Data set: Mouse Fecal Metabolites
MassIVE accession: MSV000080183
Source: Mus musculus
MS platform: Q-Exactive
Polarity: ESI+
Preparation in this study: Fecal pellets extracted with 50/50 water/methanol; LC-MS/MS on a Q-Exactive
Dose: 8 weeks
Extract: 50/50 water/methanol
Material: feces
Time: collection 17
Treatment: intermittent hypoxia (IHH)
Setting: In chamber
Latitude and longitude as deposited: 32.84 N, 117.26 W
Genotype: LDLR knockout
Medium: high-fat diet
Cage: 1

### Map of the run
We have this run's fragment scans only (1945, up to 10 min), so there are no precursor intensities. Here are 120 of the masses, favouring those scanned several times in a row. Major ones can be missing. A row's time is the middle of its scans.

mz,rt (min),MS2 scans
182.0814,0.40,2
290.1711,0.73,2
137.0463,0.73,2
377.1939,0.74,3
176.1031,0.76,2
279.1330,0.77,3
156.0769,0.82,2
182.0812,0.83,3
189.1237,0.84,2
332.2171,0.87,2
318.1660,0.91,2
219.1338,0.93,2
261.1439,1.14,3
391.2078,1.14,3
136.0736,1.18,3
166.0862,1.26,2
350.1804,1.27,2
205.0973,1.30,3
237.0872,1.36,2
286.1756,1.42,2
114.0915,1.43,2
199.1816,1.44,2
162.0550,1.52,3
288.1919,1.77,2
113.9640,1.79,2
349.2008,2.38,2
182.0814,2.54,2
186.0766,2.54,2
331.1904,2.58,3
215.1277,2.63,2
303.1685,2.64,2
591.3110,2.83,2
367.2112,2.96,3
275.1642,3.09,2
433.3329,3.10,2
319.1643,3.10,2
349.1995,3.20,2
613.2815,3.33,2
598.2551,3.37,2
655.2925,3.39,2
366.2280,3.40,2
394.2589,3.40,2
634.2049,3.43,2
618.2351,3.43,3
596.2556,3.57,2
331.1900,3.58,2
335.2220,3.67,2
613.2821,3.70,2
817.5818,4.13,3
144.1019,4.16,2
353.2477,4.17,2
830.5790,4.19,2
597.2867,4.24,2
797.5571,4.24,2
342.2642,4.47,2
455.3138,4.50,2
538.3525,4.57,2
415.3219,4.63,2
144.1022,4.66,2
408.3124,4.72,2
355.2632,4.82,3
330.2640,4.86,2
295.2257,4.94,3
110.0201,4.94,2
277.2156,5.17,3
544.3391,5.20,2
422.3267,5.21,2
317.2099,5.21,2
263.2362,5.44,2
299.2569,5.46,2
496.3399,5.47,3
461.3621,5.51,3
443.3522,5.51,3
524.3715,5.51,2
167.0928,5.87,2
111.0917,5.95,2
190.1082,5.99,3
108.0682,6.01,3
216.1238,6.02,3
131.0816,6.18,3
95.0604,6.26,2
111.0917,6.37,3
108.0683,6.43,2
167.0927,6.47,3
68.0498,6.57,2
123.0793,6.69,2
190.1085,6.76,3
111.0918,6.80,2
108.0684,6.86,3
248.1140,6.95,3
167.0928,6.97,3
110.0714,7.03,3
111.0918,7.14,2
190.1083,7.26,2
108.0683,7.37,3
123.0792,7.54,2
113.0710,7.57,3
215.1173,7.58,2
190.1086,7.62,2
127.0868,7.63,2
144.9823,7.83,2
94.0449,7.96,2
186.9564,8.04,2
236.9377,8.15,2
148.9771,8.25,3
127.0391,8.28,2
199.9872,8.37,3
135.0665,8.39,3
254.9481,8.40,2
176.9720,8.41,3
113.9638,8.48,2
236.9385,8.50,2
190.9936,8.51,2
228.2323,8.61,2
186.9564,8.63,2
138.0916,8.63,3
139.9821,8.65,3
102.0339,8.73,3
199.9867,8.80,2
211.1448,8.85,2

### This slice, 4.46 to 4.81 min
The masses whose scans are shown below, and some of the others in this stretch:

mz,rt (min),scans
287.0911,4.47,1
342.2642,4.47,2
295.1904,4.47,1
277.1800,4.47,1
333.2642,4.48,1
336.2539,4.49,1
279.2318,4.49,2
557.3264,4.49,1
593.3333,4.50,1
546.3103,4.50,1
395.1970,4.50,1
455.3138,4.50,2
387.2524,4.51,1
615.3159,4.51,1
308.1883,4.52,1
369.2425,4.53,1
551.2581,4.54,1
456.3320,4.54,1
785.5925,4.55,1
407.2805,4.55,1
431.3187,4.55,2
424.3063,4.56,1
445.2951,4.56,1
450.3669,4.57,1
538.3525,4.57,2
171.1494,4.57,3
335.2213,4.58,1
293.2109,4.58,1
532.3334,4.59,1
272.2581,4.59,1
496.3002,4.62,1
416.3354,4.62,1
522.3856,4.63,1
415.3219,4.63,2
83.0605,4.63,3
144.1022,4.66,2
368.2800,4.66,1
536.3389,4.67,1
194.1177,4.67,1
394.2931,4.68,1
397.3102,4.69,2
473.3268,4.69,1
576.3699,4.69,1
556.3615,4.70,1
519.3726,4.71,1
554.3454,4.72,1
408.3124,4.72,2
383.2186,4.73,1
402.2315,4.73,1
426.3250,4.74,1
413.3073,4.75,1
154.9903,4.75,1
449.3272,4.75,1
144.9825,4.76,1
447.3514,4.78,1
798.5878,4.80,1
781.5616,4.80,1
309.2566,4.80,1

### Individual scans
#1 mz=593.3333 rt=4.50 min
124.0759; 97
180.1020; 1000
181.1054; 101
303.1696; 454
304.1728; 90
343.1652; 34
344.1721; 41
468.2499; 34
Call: Tentatively Urobilinogen, CCC1=C(C)C(Cc2[nH]c(Cc3[nH]c(CC4NC(=O)C(C)=C4CC)c(C)c3CCC(=O)O)c(CCC(=O)O)c2C)NC1=O (C33H44N4O6, [M+H]+). Confidence 0.65. Likely class: Tetrapyrroles and derivatives.
Assigned peaks: m/z 124.0759 C7H10NO+; m/z 180.1020 C10H14NO2+; m/z 303.1696 C17H23N2O3+
Ranked candidates for C33H44N4O6 [M+H]+: 0.65 Urobilinogen, CCC1=C(C)C(Cc2[nH]c(Cc3[nH]c(CC4NC(=O)C(C)=C4CC)c(C)c3CCC(=O)O)c(CCC(=O)O)c2C)NC1=O; 0.06 CCC1=C(C)C(Cc2[nH]c(Cc3[nH]c(CC4NC(=O)C(CC)=C4C)c(C)c3CCC(=O)O)c(CCC(=O)O)c2C)NC1=O; 0.29 something else

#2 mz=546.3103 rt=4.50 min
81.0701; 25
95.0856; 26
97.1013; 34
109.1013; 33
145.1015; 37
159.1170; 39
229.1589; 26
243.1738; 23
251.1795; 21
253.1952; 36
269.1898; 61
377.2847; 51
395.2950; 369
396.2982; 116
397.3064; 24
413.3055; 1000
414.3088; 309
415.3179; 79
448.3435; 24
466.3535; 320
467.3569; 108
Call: Ion formula probably C27H48NO8S+. This scan alone may not settle the call.

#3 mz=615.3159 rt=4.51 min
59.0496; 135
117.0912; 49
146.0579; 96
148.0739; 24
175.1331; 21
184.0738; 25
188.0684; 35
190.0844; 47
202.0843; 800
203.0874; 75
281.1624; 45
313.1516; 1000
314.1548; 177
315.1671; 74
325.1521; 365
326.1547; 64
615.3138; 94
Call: Comes out with scan 1, and together they fit one molecule, C33H44N4O6, as [M+H]+ there and [M+Na]+ here. Likely Urobilinogen, CCC1=C(C)C(Cc2[nH]c(Cc3[nH]c(CC4NC(=O)C(C)=C4CC)c(C)c3CCC(=O)O)c(CCC(=O)O)c2C)NC1=O (C33H44N4O6, [M+Na]+). Confidence 0.72. Likely class: Tetrapyrroles and derivatives.
Assigned peaks: m/z 59.0496 C3H7O+; m/z 117.0912 C6H13O2+; m/z 146.0579 C7H9NNaO+; m/z 190.0844 C9H13NNaO2+; m/z 202.0843 C10H13NNaO2+; m/z 615.3138 precursor
Ranked candidates for C33H44N4O6 [M+Na]+: 0.72 Urobilinogen, CCC1=C(C)C(Cc2[nH]c(Cc3[nH]c(CC4NC(=O)C(C)=C4CC)c(C)c3CCC(=O)O)c(CCC(=O)O)c2C)NC1=O; 0.08 CCC1=C(C)C(Cc2[nH]c(Cc3[nH]c(CC4NC(=O)C(CC)=C4C)c(C)c3CCC(=O)O)c(CCC(=O)O)c2C)NC1=O; 0.20 something else

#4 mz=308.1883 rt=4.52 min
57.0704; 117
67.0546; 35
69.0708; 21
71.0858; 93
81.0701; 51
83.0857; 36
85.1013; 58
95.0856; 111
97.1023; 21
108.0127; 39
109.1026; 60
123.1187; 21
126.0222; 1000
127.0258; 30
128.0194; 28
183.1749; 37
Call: C14H30NO4S+; most likely C14H29NO4S as [M+H]+. No structure assigned. Confidence 0.99. Likely class: Fatty Acyls.
Assigned peaks: m/z 57.0704 C4H9+; m/z 71.0858 C5H11+; m/z 81.0701 C6H9+; m/z 85.1013 C6H13+; m/z 95.0856 C7H11+; m/z 126.0222 C2H8NO3S+
Ranked candidates for C14H29NO4S [M+H]+: 0.20 Tau-C12:0, CCCCCCCCCCCC(=O)NCCS(=O)(=O)O; 0.80 something else

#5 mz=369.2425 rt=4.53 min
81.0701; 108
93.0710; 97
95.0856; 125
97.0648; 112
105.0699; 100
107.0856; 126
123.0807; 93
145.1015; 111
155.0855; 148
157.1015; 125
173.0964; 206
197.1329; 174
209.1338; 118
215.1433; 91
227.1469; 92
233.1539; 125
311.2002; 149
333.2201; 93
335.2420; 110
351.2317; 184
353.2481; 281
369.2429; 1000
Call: The ion is C24H33O3+. Confidence 0.99.
Assigned peaks: m/z 81.0701 C6H9+; m/z 93.0710 C7H9+; m/z 95.0856 C7H11+; m/z 97.0648 C6H9O+; m/z 105.0699 C8H9+; m/z 107.0856 C8H11+; m/z 123.0807 C8H11O+; m/z 145.1015 C11H13+; m/z 155.0855 C12H11+; m/z 157.1015 C12H13+; m/z 173.0964 C12H13O+; m/z 197.1329 C15H17+; m/z 209.1338 C16H17+; m/z 215.1433 C15H19O+; m/z 233.1539 C15H21O2+; m/z 311.2002 C21H27O2+ loss of C3H6O; m/z 333.2201 C24H29O+ loss of 2 H2O; m/z 351.2317 C24H31O2+ loss of H2O; m/z 369.2429 precursor

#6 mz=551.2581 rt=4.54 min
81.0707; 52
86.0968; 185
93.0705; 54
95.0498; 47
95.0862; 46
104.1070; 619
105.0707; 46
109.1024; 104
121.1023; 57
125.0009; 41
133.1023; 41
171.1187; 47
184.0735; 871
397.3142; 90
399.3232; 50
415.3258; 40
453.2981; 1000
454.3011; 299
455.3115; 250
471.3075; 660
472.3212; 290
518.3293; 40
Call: Small ions: 121.1023 C9H13+, 104.1070 C5H14NO+, 93.0705 C7H9+, 86.0968 C5H12N+, 81.0707 C6H9+. Possible markers: 104.1070 (choline). Formula: undetermined. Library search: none.

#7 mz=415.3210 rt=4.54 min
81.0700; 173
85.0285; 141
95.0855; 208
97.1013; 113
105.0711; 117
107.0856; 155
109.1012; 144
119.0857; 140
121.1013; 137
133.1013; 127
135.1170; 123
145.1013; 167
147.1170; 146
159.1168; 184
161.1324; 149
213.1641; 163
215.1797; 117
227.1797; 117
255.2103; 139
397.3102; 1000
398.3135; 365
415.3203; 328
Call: [M+H-2H2O]+ of C27H46O5; probably trihydroxycholestanoic acid, CC(CCCC(C)C1CCC2C3C(O)CC4CC(O)CCC4(C)C3CC(O)C12C)C(=O)O or a near isomer. Confidence 0.83.
Assigned peaks: m/z 81.0700 C6H9+; m/z 85.0285 C4H5O2+; m/z 95.0855 C7H11+; m/z 97.1013 C7H13+; m/z 107.0856 C8H11+; m/z 109.1012 C8H13+; m/z 119.0857 C9H11+; m/z 121.1013 C9H13+; m/z 133.1013 C10H13+; m/z 135.1170 C10H15+; m/z 145.1013 C11H13+; m/z 147.1170 C11H15+; m/z 159.1168 C12H15+; m/z 161.1324 C12H17+; m/z 213.1641 C16H21+; m/z 215.1797 C16H23+; m/z 227.1797 C17H23+; m/z 255.2103 C19H27+; m/z 397.3102 C27H41O2+ loss of H2O; m/z 415.3203 precursor
Ranked candidates for C27H46O5 [M+H-2H2O]+: 0.21 trihydroxycholestanoic acid, CC(CCCC(C)C1CCC2C3C(O)CC4CC(O)CCC4(C)C3CC(O)C12C)C(=O)O; 0.06 CC(CCCC(C)C1CC(O)C2C3C(O)CC4CC(O)CCC4(C)C3CCC12C)C(=O)O; 0.04 CCC1C(O)C2C(CC(O)C3(C)C(C(C)CC(C)C(=O)O)CCC23)C2(C)CCC(O)CC12; 0.69 something else

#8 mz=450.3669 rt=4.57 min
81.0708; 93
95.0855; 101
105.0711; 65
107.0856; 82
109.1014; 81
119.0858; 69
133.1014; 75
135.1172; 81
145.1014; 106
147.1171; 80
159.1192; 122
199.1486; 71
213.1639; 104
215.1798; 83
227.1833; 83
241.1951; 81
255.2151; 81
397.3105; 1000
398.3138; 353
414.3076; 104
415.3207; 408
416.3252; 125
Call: Small ions: 147.1171 C11H15+, 145.1014 C11H13+, 135.1172 C10H15+, 133.1014 C10H13+, 119.0858 C9H11+, 109.1014 C8H13+, 107.0856 C8H11+, 95.0855 C7H11+, 81.0708 C6H9+. Formula: undetermined. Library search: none.

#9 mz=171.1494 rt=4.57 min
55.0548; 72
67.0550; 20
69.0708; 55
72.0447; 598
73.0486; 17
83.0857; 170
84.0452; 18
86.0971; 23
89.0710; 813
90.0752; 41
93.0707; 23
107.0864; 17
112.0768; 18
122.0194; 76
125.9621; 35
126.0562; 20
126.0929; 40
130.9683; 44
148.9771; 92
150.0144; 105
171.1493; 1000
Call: Tentatively 3-Cyclohexyl-1,1-dimethylurea, CN(C)C(=O)NC1CCCCC1 (C9H18N2O, [M+H]+). Confidence 0.62.
Assigned peaks: m/z 55.0548 C4H7+; m/z 69.0708 C5H9+; m/z 72.0447 C3H6NO+ loss of C6H13N; m/z 83.0857 C6H11+ loss of C3H8N2O; m/z 89.0710 C3H9N2O+ loss of C6H10; m/z 171.1493 precursor
Ranked candidates for C9H18N2O [M+H]+: 0.62 3-Cyclohexyl-1,1-dimethylurea, CN(C)C(=O)NC1CCCCC1; 0.38 something else

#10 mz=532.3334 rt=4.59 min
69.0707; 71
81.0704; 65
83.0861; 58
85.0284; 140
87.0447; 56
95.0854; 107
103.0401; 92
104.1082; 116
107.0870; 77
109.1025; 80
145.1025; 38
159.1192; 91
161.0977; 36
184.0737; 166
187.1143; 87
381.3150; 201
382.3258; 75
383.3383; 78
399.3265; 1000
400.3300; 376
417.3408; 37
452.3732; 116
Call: Ion formula probably C23H50NO12+. This spectrum alone may not be enough to confirm it. Some main peaks are unassigned, so the spectrum may be mixed.

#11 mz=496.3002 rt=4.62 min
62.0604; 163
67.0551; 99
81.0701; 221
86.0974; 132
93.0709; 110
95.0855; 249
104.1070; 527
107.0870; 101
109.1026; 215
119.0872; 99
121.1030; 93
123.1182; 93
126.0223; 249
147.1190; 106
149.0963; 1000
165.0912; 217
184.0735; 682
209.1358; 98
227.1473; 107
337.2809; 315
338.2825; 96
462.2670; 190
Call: Small ions: 104.1070 C5H14NO+, 95.0855 C7H11+, 93.0709 C7H9+, 86.0974 C5H12N+, 81.0701 C6H9+, 67.0551 C5H7+, 62.0604 C2H8NO+. Possible markers: 104.1070 (choline). Formula: undetermined. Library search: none.

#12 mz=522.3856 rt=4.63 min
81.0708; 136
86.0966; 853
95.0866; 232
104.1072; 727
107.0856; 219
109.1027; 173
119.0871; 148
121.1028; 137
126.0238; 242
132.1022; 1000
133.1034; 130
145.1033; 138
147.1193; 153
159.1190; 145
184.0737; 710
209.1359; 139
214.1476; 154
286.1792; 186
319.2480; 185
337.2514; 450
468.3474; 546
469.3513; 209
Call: Small ions: 107.0856 C8H11+, 104.1072 C5H14NO+, 95.0866 C7H11+, 86.0966 C5H12N+, 81.0708 C6H9+. Possible markers: 104.1072 (choline). Formula: undetermined. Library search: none.

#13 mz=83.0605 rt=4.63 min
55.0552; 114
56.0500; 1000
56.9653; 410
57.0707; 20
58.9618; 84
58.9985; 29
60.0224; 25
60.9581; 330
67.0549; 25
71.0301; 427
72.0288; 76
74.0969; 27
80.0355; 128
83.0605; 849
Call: The ion is C4H7N2+. This scan alone may not settle the call.

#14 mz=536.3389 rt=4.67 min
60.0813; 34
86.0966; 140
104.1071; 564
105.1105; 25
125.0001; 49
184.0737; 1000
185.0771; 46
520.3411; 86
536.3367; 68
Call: Tentatively the lipid LPC 18:2;O (C26H50NO8P, [M+H]+). Confidence 0.94.
Assigned peaks: m/z 86.0966 C5H12N+; m/z 104.1071 C5H14NO+; m/z 125.0001 C2H6O4P+; m/z 184.0737 C5H15NO4P+; m/z 536.3367 precursor

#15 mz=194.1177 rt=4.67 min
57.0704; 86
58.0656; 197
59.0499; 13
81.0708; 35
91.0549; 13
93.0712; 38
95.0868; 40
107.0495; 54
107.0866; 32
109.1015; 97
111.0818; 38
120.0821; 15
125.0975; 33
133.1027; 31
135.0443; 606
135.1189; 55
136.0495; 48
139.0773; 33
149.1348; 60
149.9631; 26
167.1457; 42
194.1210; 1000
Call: Losses from the precursor: C3H9N to 135.0443. Candidate ion formulas, none certain: C11H16NO2+ 0.77. Top candidate: [M+H]+ of C11H15NO2. Under C11H16NO2+: fragments: 135.0443 C8H7O2+, 109.1015 C8H13+, 107.0866 C8H11+, 107.0495 C7H7O+, 81.0708 C6H9+, 58.0656 C3H8N+, 57.0704 C4H9+. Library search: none.

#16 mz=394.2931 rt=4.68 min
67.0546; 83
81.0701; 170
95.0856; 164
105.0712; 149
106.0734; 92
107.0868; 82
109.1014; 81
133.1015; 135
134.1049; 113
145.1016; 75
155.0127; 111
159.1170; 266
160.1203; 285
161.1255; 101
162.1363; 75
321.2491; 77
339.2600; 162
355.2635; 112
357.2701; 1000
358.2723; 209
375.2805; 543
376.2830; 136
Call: Ion formula probably C23H40NO4+. This scan alone may not settle the call.

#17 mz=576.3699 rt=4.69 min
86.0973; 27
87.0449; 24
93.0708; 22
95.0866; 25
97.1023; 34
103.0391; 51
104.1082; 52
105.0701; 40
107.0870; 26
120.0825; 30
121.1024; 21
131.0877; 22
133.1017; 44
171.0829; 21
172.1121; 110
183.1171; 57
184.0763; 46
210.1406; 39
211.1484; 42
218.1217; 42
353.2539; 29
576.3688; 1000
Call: Small ions: 172.1121 C12H14N+, 133.1017 C10H13+, 105.0701 C8H9+, 103.0391 C4H7O3+, 97.1023 C7H13+, 95.0866 C7H11+, 93.0708 C7H9+, 87.0449 C4H7O2+, 86.0973 C5H12N+. Formula: undetermined. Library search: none.

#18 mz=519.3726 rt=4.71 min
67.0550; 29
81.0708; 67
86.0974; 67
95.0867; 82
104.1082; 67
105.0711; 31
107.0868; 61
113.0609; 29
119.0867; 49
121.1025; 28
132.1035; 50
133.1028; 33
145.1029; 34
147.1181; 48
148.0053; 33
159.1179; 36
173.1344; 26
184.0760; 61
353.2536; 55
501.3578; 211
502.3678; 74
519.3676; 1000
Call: Small ions: 159.1179 C12H15+, 119.0867 C9H11+, 113.0609 C6H9O2+, 95.0867 C7H11+, 86.0974 C5H12N+, 81.0708 C6H9+, 67.0550 C5H7+. Formula: undetermined. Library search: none.

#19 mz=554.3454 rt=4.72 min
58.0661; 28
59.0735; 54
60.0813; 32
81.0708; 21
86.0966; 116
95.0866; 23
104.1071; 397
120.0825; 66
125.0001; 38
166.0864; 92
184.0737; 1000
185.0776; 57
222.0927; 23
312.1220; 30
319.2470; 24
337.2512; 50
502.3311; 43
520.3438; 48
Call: Tentatively the lipid PC 18:0;O (C26H52NO9P, [M+H]+). Confidence 0.89.
Assigned peaks: m/z 86.0966 C5H12N+; m/z 104.1071 C5H14NO+; m/z 166.0864 C9H12NO2+; m/z 184.0737 C5H15NO4P+; m/z 337.2512 C17H38O4P+

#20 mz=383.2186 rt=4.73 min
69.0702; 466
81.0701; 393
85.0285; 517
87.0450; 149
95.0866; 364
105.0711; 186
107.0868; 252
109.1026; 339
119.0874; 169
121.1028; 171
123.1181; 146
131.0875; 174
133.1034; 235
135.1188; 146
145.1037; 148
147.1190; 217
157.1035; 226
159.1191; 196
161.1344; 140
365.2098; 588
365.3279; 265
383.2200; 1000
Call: [M+Na]+ of C22H32O4; a weak lead is Iloprost, CC#CCC(C)C(O)C=CC1C(O)CC2CC(=CCCCC(=O)O)CC21 or something close to it.

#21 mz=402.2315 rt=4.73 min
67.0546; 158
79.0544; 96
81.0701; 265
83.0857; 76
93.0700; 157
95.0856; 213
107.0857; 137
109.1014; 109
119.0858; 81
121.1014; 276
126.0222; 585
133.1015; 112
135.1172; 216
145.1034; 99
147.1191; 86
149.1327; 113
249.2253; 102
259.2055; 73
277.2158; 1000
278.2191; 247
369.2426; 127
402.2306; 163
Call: Tentatively the lipid FA 18:3;O amide of taurine (C20H35NO5S, [M+H]+). Confidence 0.62.
Assigned peaks: m/z 67.0546 C5H7+; m/z 79.0544 C6H7+; m/z 81.0701 C6H9+; m/z 83.0857 C6H11+; m/z 93.0700 C7H9+; m/z 95.0856 C7H11+; m/z 107.0857 C8H11+; m/z 109.1014 C8H13+; m/z 119.0858 C9H11+; m/z 121.1014 C9H13+; m/z 126.0222 C2H8NO3S+; m/z 133.1015 C10H13+; m/z 135.1172 C10H15+; m/z 149.1327 C11H17+; m/z 259.2055 C18H27O+; m/z 277.2158 C18H29O2+; m/z 402.2306 precursor

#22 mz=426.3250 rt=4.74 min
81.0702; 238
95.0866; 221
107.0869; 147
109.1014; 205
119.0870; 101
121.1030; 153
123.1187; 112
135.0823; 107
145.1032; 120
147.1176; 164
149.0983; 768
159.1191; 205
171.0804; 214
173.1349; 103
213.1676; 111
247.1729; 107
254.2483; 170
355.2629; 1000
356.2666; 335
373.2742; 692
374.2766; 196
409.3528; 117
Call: Small ions: 147.1176 C11H15+, 109.1014 C8H13+, 95.0866 C7H11+, 81.0702 C6H9+. Formula: undetermined. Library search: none.

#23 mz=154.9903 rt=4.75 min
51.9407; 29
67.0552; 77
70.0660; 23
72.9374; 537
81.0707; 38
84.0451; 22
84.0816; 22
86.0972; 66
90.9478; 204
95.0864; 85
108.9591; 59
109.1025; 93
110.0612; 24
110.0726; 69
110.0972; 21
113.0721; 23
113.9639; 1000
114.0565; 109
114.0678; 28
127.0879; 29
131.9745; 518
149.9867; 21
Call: Reads as inorganic or metal-containing ion. Confidence 0.80.

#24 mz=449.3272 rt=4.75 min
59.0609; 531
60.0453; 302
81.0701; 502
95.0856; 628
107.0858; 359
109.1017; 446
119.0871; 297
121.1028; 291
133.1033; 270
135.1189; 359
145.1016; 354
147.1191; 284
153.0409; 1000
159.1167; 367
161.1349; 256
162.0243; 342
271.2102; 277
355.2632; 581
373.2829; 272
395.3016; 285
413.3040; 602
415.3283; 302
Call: The ion is C27H45O5+. This scan alone may not settle the call. Some main peaks are unassigned, so the spectrum may be mixed.

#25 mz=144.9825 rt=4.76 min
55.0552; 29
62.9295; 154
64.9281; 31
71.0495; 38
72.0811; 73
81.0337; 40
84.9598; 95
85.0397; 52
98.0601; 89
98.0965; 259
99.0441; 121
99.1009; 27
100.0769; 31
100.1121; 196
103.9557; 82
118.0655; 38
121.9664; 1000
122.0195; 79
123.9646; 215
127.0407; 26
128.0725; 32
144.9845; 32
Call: Reads as inorganic or metal-containing ion. This scan alone may not settle the call. Confidence 0.78.

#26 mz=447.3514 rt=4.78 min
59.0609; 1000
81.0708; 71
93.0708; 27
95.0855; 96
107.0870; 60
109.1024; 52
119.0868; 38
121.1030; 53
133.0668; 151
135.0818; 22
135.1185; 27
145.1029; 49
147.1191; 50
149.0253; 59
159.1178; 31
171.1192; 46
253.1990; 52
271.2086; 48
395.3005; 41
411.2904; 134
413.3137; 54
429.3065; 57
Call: Small ions: 95.0855 C7H11+, 81.0708 C6H9+, 59.0609 C2H7N2+. Formula: undetermined. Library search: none.

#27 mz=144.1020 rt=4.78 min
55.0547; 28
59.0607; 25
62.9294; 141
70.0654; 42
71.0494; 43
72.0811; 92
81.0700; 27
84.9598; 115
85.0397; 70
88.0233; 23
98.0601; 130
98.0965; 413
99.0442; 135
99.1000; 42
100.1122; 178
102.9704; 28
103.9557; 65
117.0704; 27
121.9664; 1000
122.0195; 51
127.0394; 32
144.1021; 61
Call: The ion is C7H14NO2+. Some main peaks are unassigned, so the spectrum may be mixed.

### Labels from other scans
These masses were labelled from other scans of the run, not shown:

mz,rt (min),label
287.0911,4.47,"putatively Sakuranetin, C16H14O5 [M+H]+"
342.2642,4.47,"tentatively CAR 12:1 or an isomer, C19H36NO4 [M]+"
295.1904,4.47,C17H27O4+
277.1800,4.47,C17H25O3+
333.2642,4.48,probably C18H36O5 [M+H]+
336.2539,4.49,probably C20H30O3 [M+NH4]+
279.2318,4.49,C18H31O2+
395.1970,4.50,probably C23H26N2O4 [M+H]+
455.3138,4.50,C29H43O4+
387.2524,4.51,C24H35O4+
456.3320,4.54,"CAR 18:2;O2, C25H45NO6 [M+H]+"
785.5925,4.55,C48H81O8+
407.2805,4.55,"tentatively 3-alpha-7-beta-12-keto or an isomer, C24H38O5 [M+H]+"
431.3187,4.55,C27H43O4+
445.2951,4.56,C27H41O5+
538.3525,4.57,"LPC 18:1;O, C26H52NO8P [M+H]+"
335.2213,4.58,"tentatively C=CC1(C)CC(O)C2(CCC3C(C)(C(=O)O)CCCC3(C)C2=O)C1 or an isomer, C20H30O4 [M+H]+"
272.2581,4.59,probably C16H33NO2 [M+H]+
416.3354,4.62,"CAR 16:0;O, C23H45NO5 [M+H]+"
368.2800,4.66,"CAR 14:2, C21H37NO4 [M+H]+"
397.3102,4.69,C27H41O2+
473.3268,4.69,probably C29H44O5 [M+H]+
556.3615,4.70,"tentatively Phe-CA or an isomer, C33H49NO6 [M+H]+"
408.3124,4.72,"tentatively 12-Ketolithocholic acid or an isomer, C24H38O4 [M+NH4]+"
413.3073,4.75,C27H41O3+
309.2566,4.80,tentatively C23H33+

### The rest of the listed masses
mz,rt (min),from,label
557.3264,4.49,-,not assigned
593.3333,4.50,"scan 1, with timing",probably [M+H]+ of the molecule that gives 615.3159 (likely Urobilinogen)
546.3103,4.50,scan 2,tentatively C27H48NO8S+
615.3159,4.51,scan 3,"likely Urobilinogen, C33H44N4O6 [M+Na]+"
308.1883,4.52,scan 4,probably C14H29NO4S [M+H]+
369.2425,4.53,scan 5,C24H33O3+
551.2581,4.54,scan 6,not assigned
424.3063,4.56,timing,probably [M+NH4]+ of the molecule that gives 407.2805 (tentatively 3-alpha-7-beta-12-keto or an isomer)
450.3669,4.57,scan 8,not assigned
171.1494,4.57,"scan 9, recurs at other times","tentatively 3-Cyclohexyl-1,1-dimethylurea, C9H18N2O [M+H]+ (perhaps background, or a peak's tail)"
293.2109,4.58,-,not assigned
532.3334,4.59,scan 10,tentatively C23H50NO12+ (the spectrum may be mixed)
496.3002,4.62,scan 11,not assigned
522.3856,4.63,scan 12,not assigned
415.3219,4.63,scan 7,"likely trihydroxycholestanoic acid or an isomer, C27H46O5 [M+H-2H2O]+"
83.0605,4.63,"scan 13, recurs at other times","probably C4H7N2+ (perhaps background, or a peak's tail)"
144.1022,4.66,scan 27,probably C7H14NO2+ (the spectrum may be mixed)
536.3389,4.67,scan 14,"tentatively LPC 18:2;O, C26H50NO8P [M+H]+"
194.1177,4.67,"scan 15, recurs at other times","not assigned (perhaps background, or a peak's tail)"
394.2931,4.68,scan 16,tentatively C23H40NO4+
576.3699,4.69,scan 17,not assigned
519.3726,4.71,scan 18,not assigned
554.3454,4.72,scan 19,"tentatively PC 18:0;O, C26H52NO9P [M+H]+"
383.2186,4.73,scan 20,"tentatively Iloprost or an isomer, C22H32O4 [M+Na]+"
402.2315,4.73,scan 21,"tentatively FA 18:3;O amide of taurine, C20H35NO5S [M+H]+"
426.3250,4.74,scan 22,not assigned
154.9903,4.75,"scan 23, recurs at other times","probably an inorganic or metal-containing ion (perhaps background, or a peak's tail)"
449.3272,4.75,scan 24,probably C27H45O5+ (the spectrum may be mixed)
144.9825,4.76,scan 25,probably an inorganic or metal-containing ion
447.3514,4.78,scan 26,not assigned
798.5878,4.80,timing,probably [2M+NH4]+ of the molecule that gives 408.3124 (tentatively 12-Ketolithocholic acid or an isomer)
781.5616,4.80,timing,probably [2M+H]+ of the molecule that gives 408.3124 (tentatively 12-Ketolithocholic acid or an isomer)

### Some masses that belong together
- At 4.51 min, 2 masses probably come from one molecule, likely Urobilinogen (C33H44N4O6): 615.3159 [M+Na]+ and 593.3333 [M+H]+.
- At 4.55 min, 2 masses probably come from one molecule, tentatively 3-alpha-7-beta-12-keto or an isomer (C24H38O5): 407.2805 [M+H]+ and 424.3063 [M+NH4]+.
- At 4.72 min, 3 masses probably come from one molecule, tentatively 12-Ketolithocholic acid or an isomer (C24H38O4): 408.3124 [M+NH4]+, 781.5616 [2M+H]+ and 798.5878 [2M+NH4]+.